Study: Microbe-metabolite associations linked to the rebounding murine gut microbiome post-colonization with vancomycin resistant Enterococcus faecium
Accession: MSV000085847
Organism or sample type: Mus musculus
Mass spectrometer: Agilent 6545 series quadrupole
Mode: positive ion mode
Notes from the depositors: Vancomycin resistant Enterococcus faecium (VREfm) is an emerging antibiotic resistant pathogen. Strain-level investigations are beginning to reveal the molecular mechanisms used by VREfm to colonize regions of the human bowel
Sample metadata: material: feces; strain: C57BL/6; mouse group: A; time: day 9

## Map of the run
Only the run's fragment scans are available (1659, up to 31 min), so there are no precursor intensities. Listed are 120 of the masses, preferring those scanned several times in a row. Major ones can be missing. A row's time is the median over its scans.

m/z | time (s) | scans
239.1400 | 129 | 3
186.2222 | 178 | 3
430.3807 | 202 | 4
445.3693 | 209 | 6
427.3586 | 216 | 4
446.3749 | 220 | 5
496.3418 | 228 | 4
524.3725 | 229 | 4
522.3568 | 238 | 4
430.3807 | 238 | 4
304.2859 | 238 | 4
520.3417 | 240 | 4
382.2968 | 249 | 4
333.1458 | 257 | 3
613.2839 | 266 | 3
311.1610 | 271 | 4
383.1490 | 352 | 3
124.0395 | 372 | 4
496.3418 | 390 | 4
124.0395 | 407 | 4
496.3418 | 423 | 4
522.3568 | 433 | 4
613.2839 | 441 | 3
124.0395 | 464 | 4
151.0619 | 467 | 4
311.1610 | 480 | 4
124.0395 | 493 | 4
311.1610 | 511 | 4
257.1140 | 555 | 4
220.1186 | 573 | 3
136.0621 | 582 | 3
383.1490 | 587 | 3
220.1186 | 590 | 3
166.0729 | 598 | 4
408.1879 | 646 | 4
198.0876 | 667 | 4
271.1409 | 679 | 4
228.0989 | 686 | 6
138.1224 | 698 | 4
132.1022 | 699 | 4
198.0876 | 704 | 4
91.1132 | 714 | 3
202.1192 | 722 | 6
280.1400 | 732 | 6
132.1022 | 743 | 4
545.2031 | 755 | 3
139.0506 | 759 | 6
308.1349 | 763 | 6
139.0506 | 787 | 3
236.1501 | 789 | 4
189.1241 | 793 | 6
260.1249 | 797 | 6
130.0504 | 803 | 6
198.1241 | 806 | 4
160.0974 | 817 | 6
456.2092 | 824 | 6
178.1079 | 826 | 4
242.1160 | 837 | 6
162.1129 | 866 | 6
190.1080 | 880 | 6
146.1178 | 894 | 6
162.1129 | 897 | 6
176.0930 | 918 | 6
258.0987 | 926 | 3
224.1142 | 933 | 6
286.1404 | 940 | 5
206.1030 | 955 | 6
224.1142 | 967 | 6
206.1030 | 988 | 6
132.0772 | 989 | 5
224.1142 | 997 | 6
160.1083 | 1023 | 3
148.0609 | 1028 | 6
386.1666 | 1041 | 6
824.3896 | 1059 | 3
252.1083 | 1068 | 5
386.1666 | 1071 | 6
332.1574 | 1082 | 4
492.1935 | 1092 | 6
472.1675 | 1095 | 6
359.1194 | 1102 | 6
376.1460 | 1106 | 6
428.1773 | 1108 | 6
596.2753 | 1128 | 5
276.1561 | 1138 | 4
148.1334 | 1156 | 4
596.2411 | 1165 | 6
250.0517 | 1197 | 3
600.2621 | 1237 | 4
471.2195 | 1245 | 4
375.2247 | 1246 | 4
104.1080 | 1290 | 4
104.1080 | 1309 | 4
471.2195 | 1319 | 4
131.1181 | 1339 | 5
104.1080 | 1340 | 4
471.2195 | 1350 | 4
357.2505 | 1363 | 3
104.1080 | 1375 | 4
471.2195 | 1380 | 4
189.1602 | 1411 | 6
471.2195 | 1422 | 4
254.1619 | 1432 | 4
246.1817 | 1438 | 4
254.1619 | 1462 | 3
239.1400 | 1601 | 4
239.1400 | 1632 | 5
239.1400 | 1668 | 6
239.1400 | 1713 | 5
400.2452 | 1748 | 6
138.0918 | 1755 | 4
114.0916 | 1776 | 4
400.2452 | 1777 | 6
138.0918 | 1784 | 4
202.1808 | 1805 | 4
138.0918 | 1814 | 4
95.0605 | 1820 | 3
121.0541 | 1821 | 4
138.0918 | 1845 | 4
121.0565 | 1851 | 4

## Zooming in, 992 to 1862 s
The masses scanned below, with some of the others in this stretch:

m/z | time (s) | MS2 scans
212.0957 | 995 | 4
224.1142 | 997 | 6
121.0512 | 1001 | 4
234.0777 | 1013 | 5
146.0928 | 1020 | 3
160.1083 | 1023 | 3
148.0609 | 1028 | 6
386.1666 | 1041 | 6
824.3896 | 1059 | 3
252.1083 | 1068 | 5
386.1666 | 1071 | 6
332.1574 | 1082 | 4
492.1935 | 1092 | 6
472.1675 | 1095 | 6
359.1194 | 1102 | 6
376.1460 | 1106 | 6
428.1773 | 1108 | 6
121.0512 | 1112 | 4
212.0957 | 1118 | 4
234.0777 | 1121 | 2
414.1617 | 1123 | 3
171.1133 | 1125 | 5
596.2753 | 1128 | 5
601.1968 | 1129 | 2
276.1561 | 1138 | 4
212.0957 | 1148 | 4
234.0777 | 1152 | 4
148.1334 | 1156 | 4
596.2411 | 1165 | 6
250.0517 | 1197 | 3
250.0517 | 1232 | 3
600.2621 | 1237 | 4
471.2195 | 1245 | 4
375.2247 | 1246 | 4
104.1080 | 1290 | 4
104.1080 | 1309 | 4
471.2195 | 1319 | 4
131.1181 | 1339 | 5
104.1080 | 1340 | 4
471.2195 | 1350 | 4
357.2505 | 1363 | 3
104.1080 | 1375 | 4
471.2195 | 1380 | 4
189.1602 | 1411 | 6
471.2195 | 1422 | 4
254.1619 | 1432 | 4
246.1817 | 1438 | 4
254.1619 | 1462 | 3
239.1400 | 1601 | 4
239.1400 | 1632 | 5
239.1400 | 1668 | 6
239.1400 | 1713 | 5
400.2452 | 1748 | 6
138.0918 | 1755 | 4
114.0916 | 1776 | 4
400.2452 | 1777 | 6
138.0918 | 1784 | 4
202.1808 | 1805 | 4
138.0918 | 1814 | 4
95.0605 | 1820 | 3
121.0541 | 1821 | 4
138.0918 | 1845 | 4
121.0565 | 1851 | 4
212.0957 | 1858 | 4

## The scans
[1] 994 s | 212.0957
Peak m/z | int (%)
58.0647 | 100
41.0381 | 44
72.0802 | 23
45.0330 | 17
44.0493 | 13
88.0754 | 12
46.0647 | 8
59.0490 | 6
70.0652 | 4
[M]+ of C7H18NO4S, probably C[N+](C)(CCO)CCCS(=O)(=O)[O-].
Possible structures for C7H17NO4S [M]+ (probability): C[N+](C)(CCO)CCCS(=O)(=O)[O-]: 0.81; other: 0.19
Assigned peaks: 41.0381 C3H5+; 44.0493 C2H6N+; 45.0330 C2H5O+; 46.0647 C2H8N+; 58.0647 C3H8N+ dimethyliminium; 59.0490 C3H7O+; 70.0652 C4H8N+; 72.0802 C4H10N+; 88.0754 C4H10NO+

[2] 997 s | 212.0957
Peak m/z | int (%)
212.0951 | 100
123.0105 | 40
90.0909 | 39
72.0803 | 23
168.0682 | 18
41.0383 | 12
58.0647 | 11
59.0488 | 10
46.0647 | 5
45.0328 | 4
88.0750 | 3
Ion formula C7H18NO4S+; adduct and structure open.
Assigned peaks: 41.0383 C3H5+; 45.0328 C2H5O+; 46.0647 C2H8N+; 58.0647 C3H8N+; 59.0488 C3H7O+; 72.0803 C4H10N+; 88.0750 C4H10NO+; 90.0909 C4H12NO+; 123.0105 C3H7O3S+ loss of C4H11NO; 168.0682 C5H14NO3S+ loss of C2H4O; 212.0951 C7H18NO4S+ (precursor)

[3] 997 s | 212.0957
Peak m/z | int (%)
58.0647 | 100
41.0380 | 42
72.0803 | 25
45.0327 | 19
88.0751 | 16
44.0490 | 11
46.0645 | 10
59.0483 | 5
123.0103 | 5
[M]+ of C7H18NO4S, probably C[N+](C)(CCO)CCCS(=O)(=O)[O-]. Class: Organic sulfonic acids and derivatives.
Possible structures for C7H17NO4S [M]+ (probability): C[N+](C)(CCO)CCCS(=O)(=O)[O-]: 0.81; other: 0.19
Assigned peaks: 41.0380 C3H5+; 44.0490 C2H6N+; 45.0327 C2H5O+; 46.0645 C2H8N+; 58.0647 C3H8N+ dimethyliminium; 59.0483 C3H7O+; 72.0803 C4H10N+; 88.0751 C4H10NO+; 123.0103 C3H7O3S+ loss of C4H11NO

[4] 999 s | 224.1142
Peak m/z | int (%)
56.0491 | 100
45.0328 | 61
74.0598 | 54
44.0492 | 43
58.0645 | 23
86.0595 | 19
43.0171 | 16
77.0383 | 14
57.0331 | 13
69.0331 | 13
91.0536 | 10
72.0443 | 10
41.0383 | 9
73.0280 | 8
Best ion formula, uncertain: C8H18NO6+. A better scan would help confirm this.
Assigned peaks: 41.0383 C3H5+; 43.0171 C2H3O+; 44.0492 C2H6N+; 45.0328 C2H5O+; 56.0491 C3H6N+; 57.0331 C3H5O+; 58.0645 C3H8N+; 69.0331 C4H5O+; 72.0443 C3H6NO+; 73.0280 C3H5O2+; 74.0598 C3H8NO+; 77.0383 C6H5+; 86.0595 C4H8NO+; 91.0536 C7H7+

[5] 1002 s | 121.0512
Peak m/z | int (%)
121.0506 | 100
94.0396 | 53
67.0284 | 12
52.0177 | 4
[M+H]+ of C5H4N4, probably Purine, c1ncc2nc[nH]c2n1.
Possible structures for C5H4N4 [M+H]+ (probability): Purine, c1ncc2nc[nH]c2n1: 0.86; other: 0.14
Assigned peaks: 52.0177 C3H2N+ loss of C2H3N3; 67.0284 C3H3N2+ loss of C2H2N2; 94.0396 C4H4N3+ loss of HCN; 121.0506 C5H5N4+ (precursor)

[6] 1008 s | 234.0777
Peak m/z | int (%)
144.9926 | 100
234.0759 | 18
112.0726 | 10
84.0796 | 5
C7H17NNaO4S+; most likely C7H17NO4S as [M+Na]+. No structure assigned.
Possible structures for C7H17NO4S [M+Na]+ (probability): C[N+](C)(CCO)CCCS(=O)(=O)[O-]: 0.50; other: 0.50
Assigned peaks: 84.0796 C5H10N+; 112.0726 C4H11NNaO+; 144.9926 C3H6NaO3S+ loss of C4H11NO; 234.0759 C7H17NNaO4S+ (precursor)

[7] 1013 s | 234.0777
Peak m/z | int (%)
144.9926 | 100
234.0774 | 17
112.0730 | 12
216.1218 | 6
C7H17NNaO4S+; most likely C7H17NO4S as [M+Na]+. No structure assigned. Class: Organic sulfonic acids and derivatives.
Possible structures for C7H17NO4S [M+Na]+ (probability): C[N+](C)(CCO)CCCS(=O)(=O)[O-]: 0.50; other: 0.50
Assigned peaks: 112.0730 C4H11NNaO+; 144.9926 C3H6NaO3S+ loss of C4H11NO; 234.0774 C7H17NNaO4S+ (precursor)

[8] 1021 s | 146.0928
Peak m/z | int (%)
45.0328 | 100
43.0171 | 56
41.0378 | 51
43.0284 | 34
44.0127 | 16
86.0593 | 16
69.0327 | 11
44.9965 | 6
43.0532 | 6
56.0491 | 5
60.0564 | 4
[M+H]+ of C5H11N3O2, probably 4-guanidinobutanoic acid, NC(N)=NCCCC(=O)O.
Possible structures for C5H11N3O2 [M+H]+ (probability): 4-guanidinobutanoic acid, NC(N)=NCCCC(=O)O: 0.82; 4-(hydrazinylmethylideneamino)butanoic acid, NN=CNCCCC(=O)O: 0.13; other: 0.05
Assigned peaks: 41.0378 C3H5+; 43.0171 C2H3O+; 43.0532 C3H7+; 44.0127 CH2NO+; 44.9965 CHO2+; 45.0328 C2H5O+; 56.0491 C3H6N+ loss of C2H6N2O2; 69.0327 C4H5O+ loss of CH7N3O; 86.0593 C4H8NO+ loss of CH4N2O

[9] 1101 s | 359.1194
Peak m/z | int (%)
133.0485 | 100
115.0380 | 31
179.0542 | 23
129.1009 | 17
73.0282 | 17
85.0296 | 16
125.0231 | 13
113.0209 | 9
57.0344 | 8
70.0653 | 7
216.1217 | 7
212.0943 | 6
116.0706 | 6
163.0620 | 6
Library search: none. Formula: undetermined. Precursor loses C6H12O6 to 179.0542. Fragments with one fitting formula: 125.0231 C6H5O3+, 116.0706 C5H10NO2+, 73.0282 C3H5O2+, 70.0653 C4H8N+.

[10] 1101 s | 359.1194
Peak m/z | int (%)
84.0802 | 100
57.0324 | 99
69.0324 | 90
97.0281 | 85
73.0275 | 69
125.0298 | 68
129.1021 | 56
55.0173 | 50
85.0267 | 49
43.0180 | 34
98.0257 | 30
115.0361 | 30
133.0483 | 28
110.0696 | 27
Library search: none. Formula: undetermined. Fragments with one fitting formula: 129.1021 C6H13N2O+, 97.0281 C5H5O2+, 84.0802 C5H10N+, 55.0173 C3H3O+, 43.0180 C2H3O+.

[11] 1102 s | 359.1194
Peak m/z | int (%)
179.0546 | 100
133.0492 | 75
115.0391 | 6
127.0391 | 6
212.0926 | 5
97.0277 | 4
[M+H]+ of C12H22O12; probably Lactobionic acid, O=C(O)C(O)C(O)C(OC1OC(CO)C(O)C(O)C1O)C(O)CO or a near isomer.
Possible structures for C12H22O12 [M+H]+ (probability): Lactobionic acid, O=C(O)C(O)C(O)C(OC1OC(CO)C(O)C(O)C1O)C(O)CO: 0.48; melibionic acid, O=C(O)C(O)C(O)C(O)C(O)COC1OC(CO)C(O)C(O)C1O: 0.03; other: 0.49
Assigned peaks: 97.0277 C5H5O2+; 115.0391 C5H7O3+; 127.0391 C6H7O3+; 133.0492 C5H9O4+; 179.0546 C6H11O6+

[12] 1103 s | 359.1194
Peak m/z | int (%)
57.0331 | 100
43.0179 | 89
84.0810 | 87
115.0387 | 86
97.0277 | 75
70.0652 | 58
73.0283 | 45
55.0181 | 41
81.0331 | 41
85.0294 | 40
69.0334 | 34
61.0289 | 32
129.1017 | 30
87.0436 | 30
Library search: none. Formula: undetermined. Fragments with one fitting formula: 129.1017 C6H13N2O+, 115.0387 C5H7O3+, 97.0277 C5H5O2+, 87.0436 C4H7O2+, 84.0810 C5H10N+, 81.0331 C5H5O+, 73.0283 C3H5O2+, 70.0652 C4H8N+, 69.0334 C4H5O+, 57.0331 C3H5O+, 55.0181 C3H3O+, 43.0179 C2H3O+.

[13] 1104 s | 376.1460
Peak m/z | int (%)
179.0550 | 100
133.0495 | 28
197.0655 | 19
Appears at about the same time as scan 11, and the two masses fit one molecule, C12H22O12, as [M+H]+ there and [M+NH4]+ here. Tentatively Lactobionic acid, O=C(O)C(O)C(O)C(OC1OC(CO)C(O)C(O)C1O)C(O)CO or a related isomer (C12H22O12, [M+NH4]+).
Assigned peaks: 133.0495 C5H9O4+; 179.0550 C6H11O6+; 197.0655 C6H13O7+

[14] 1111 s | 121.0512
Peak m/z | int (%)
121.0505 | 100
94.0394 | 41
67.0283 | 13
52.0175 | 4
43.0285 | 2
[M+H]+ of C5H4N4, probably Purine, c1ncc2nc[nH]c2n1.
Possible structures for C5H4N4 [M+H]+ (probability): Purine, c1ncc2nc[nH]c2n1: 0.86; other: 0.14
Assigned peaks: 52.0175 C3H2N+ loss of C2H3N3; 67.0283 C3H3N2+ loss of C2H2N2; 94.0394 C4H4N3+ loss of HCN; 121.0505 C5H5N4+ (precursor)

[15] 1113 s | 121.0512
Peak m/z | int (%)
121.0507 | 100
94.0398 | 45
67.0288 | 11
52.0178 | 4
[M+H]+ of C5H4N4, probably Purine, c1ncc2nc[nH]c2n1.
Possible structures for C5H4N4 [M+H]+ (probability): Purine, c1ncc2nc[nH]c2n1: 0.86; other: 0.14
Assigned peaks: 52.0178 C3H2N+ loss of C2H3N3; 67.0288 C3H3N2+ loss of C2H2N2; 94.0398 C4H4N3+ loss of HCN; 121.0507 C5H5N4+ (precursor)

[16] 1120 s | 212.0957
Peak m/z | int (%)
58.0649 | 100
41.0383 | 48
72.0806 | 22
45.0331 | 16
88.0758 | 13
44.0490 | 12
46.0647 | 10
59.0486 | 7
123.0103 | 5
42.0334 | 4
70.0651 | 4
[M]+ of C7H18NO4S, probably C[N+](C)(CCO)CCCS(=O)(=O)[O-].
Possible structures for C7H17NO4S [M]+ (probability): C[N+](C)(CCO)CCCS(=O)(=O)[O-]: 0.81; other: 0.19
Assigned peaks: 41.0383 C3H5+; 42.0334 C2H4N+; 44.0490 C2H6N+; 45.0331 C2H5O+; 46.0647 C2H8N+; 58.0649 C3H8N+ dimethyliminium; 59.0486 C3H7O+; 70.0651 C4H8N+; 72.0806 C4H10N+; 88.0758 C4H10NO+; 123.0103 C3H7O3S+ loss of C4H11NO

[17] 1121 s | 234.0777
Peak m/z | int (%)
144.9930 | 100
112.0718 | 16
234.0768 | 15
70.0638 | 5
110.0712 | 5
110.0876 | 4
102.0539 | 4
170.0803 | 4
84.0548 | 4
[M+Na]+ of C7H17NO4S; best candidate, uncertain: C[N+](C)(CCO)CCCS(=O)(=O)[O-]. A better scan would help confirm this.
Possible structures for C7H17NO4S [M+Na]+ (probability): C[N+](C)(CCO)CCCS(=O)(=O)[O-]: 0.64; other: 0.36
Assigned peaks: 102.0539 C4H8NO2+; 144.9930 C3H6NaO3S+ loss of C4H11NO; 234.0768 C7H17NNaO4S+ (precursor)

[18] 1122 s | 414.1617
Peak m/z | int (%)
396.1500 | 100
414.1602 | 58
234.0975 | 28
C15H28NO12+; most likely C15H27NO12 as [M+H]+. No structure assigned. A better scan would help confirm this.
Assigned peaks: 234.0975 C9H16NO6+; 396.1500 C15H26NO11+ loss of H2O; 414.1602 C15H28NO12+ (precursor)

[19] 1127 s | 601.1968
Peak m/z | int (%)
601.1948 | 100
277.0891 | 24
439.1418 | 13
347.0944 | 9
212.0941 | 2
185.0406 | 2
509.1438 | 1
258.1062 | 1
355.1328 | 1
Tentatively OCC(O)COC1OC(CO)C(O)C(OC2OC(CO)C(OC3OC(CO)C(O)C(O)C3O)C(O)C2O)C1O or a related isomer (C21H38O18, [M+Na]+).
Assigned peaks: 277.0891 C9H18NaO8+; 347.0944 C12H20NaO10+; 439.1418 C15H28NaO13+; 601.1948 C21H38NaO18+ (precursor)

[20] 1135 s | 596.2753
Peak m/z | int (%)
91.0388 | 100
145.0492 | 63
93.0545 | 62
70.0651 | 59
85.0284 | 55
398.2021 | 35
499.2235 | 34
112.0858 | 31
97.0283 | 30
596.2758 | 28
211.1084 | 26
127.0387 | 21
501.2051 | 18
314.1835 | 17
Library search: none. Formula: undetermined. Fragments with one fitting formula: 145.0492 C6H9O4+, 127.0387 C6H7O3+, 97.0283 C5H5O2+, 93.0545 C3H9O3+, 91.0388 C3H7O3+, 85.0284 C4H5O2+, 70.0651 C4H8N+.

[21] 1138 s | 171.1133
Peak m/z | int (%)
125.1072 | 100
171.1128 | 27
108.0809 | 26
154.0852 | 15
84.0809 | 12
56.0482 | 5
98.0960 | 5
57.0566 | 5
C8H15N2O2+; most likely C8H14N2O2 as [M+H]+. No structure assigned.
Assigned peaks: 84.0809 C5H10N+ loss of C3H5NO2; 98.0960 C6H12N+ loss of C2H3NO2; 108.0809 C7H10N+ loss of CH5NO2; 125.1072 C7H13N2+ loss of CH2O2; 154.0852 C8H12NO2+ loss of NH3; 171.1128 C8H15N2O2+ (precursor)

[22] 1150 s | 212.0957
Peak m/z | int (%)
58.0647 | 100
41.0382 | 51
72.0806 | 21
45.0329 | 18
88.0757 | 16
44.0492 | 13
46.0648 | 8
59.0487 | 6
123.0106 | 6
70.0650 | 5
[M]+ of C7H18NO4S, probably C[N+](C)(CCO)CCCS(=O)(=O)[O-].
Possible structures for C7H17NO4S [M]+ (probability): C[N+](C)(CCO)CCCS(=O)(=O)[O-]: 0.81; other: 0.19
Assigned peaks: 41.0382 C3H5+; 44.0492 C2H6N+; 45.0329 C2H5O+; 46.0648 C2H8N+; 58.0647 C3H8N+ dimethyliminium; 59.0487 C3H7O+; 70.0650 C4H8N+; 72.0806 C4H10N+; 88.0757 C4H10NO+; 123.0106 C3H7O3S+ loss of C4H11NO

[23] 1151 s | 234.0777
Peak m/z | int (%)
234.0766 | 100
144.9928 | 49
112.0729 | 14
C7H17NNaO4S+; most likely C7H17NO4S as [M+Na]+. No structure assigned.
Possible structures for C7H17NO4S [M+Na]+ (probability): C[N+](C)(CCO)CCCS(=O)(=O)[O-]: 0.51; other: 0.49
Assigned peaks: 112.0729 C4H11NNaO+; 144.9928 C3H6NaO3S+ loss of C4H11NO; 234.0766 C7H17NNaO4S+ (precursor)

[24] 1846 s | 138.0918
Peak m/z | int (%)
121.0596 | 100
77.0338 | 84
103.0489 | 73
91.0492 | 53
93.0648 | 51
Ion formula C8H12NO+; adduct and structure open. A better scan would help confirm this. Some main peaks are unassigned, so the spectrum may be mixed.

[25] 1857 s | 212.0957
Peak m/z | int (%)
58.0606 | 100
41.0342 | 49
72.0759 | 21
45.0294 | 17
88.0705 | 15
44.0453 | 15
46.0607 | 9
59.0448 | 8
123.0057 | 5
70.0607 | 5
Ion formula C7H18NO4S+; adduct and structure open. A better scan would help confirm this. Some main peaks are unassigned, so the spectrum may be mixed.

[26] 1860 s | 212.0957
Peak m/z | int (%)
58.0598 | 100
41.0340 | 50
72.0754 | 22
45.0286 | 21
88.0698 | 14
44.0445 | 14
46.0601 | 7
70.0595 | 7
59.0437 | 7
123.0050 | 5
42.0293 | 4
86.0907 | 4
Ion formula C7H18NO4S+; adduct and structure open. A better scan would help confirm this. Some main peaks are unassigned, so the spectrum may be mixed.

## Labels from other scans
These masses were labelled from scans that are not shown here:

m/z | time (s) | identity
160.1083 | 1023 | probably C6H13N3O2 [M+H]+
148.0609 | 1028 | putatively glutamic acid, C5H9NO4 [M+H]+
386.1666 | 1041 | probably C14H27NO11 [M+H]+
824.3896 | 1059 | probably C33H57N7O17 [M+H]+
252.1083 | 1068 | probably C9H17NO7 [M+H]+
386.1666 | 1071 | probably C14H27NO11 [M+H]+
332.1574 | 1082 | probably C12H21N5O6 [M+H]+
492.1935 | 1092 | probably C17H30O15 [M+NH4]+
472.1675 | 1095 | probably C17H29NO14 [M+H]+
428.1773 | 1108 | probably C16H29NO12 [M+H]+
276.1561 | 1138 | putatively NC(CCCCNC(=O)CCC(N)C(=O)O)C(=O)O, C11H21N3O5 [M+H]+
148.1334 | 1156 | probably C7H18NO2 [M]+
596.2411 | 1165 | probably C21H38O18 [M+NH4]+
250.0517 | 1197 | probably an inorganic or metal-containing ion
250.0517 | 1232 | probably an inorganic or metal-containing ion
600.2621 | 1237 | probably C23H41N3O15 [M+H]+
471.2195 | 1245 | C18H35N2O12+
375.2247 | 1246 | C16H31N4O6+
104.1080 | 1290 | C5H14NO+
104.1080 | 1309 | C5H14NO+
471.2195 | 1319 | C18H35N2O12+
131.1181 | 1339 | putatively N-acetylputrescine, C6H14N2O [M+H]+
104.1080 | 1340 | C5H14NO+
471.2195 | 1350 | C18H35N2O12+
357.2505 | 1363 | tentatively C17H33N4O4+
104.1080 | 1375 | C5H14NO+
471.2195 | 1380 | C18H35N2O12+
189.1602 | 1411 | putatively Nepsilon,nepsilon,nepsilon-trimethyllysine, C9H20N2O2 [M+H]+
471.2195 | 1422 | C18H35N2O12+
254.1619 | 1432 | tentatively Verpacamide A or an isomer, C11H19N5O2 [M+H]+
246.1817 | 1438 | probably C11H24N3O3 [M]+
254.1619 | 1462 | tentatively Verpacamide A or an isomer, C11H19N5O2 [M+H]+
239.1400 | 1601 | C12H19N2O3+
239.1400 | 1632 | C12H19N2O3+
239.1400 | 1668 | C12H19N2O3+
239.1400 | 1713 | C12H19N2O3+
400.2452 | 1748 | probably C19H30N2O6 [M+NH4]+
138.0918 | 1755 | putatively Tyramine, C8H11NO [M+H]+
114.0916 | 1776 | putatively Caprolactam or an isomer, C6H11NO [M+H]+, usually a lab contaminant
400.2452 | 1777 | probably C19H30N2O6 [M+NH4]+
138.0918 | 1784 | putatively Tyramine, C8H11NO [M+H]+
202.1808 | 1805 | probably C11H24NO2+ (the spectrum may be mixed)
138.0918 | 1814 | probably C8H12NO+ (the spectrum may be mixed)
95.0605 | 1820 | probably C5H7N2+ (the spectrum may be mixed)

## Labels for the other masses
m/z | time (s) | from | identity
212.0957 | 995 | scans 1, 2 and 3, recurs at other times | likely C[N+](C)(CCO)CCCS(=O)(=O)[O-], C7H18NO4S [M]+, usually a lab contaminant (perhaps background, or a peak's tail)
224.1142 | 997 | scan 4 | tentatively C8H18NO6+
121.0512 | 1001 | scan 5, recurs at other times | likely Purine, C5H4N4 [M+H]+ (perhaps background, or a peak's tail)
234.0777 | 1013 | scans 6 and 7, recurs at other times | probably C7H17NO4S [M+Na]+ (perhaps background, or a peak's tail)
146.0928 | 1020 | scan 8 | likely 4-guanidinobutanoic acid, C5H11N3O2 [M+H]+
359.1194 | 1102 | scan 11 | likely Lactobionic acid or an isomer, C12H22O12 [M+H]+
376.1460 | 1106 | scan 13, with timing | probably [M+NH4]+ of the molecule that gives 359.1194 (likely Lactobionic acid or an isomer)
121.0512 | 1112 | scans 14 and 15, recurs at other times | likely Purine, C5H4N4 [M+H]+ (perhaps background, or a peak's tail)
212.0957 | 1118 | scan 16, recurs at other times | likely C[N+](C)(CCO)CCCS(=O)(=O)[O-], C7H18NO4S [M]+, usually a lab contaminant (perhaps background, or a peak's tail)
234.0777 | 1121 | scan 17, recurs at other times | tentatively C[N+](C)(CCO)CCCS(=O)(=O)[O-], C7H17NO4S [M+Na]+, usually a lab contaminant (perhaps background, or a peak's tail)
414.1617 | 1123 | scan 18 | probably C15H27NO12 [M+H]+
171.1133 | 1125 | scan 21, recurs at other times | probably C8H14N2O2 [M+H]+ (perhaps background, or a peak's tail)
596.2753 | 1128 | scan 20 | unassigned
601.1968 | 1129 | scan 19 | tentatively OCC(O)COC1OC(CO)C(O)C(OC2OC(CO)C(OC3OC(CO)C(O)C(O)C3O)C(O)C2O)C1O or an isomer, C21H38O18 [M+Na]+
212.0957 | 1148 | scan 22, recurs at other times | likely C[N+](C)(CCO)CCCS(=O)(=O)[O-], C7H18NO4S [M]+, usually a lab contaminant (perhaps background, or a peak's tail)
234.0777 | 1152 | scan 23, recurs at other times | probably C7H17NO4S [M+Na]+ (perhaps background, or a peak's tail)
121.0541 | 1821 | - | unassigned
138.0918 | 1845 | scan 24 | probably C8H12NO+ (the spectrum may be mixed)
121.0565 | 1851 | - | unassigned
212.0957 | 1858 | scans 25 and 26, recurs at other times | probably C7H18NO4S+ (the spectrum may be mixed) (perhaps background, or a peak's tail)

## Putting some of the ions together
- At 1102 s, 2 masses probably come from one molecule, likely Lactobionic acid or an isomer (C12H22O12): 359.1194 [M+H]+ and 376.1460 [M+NH4]+.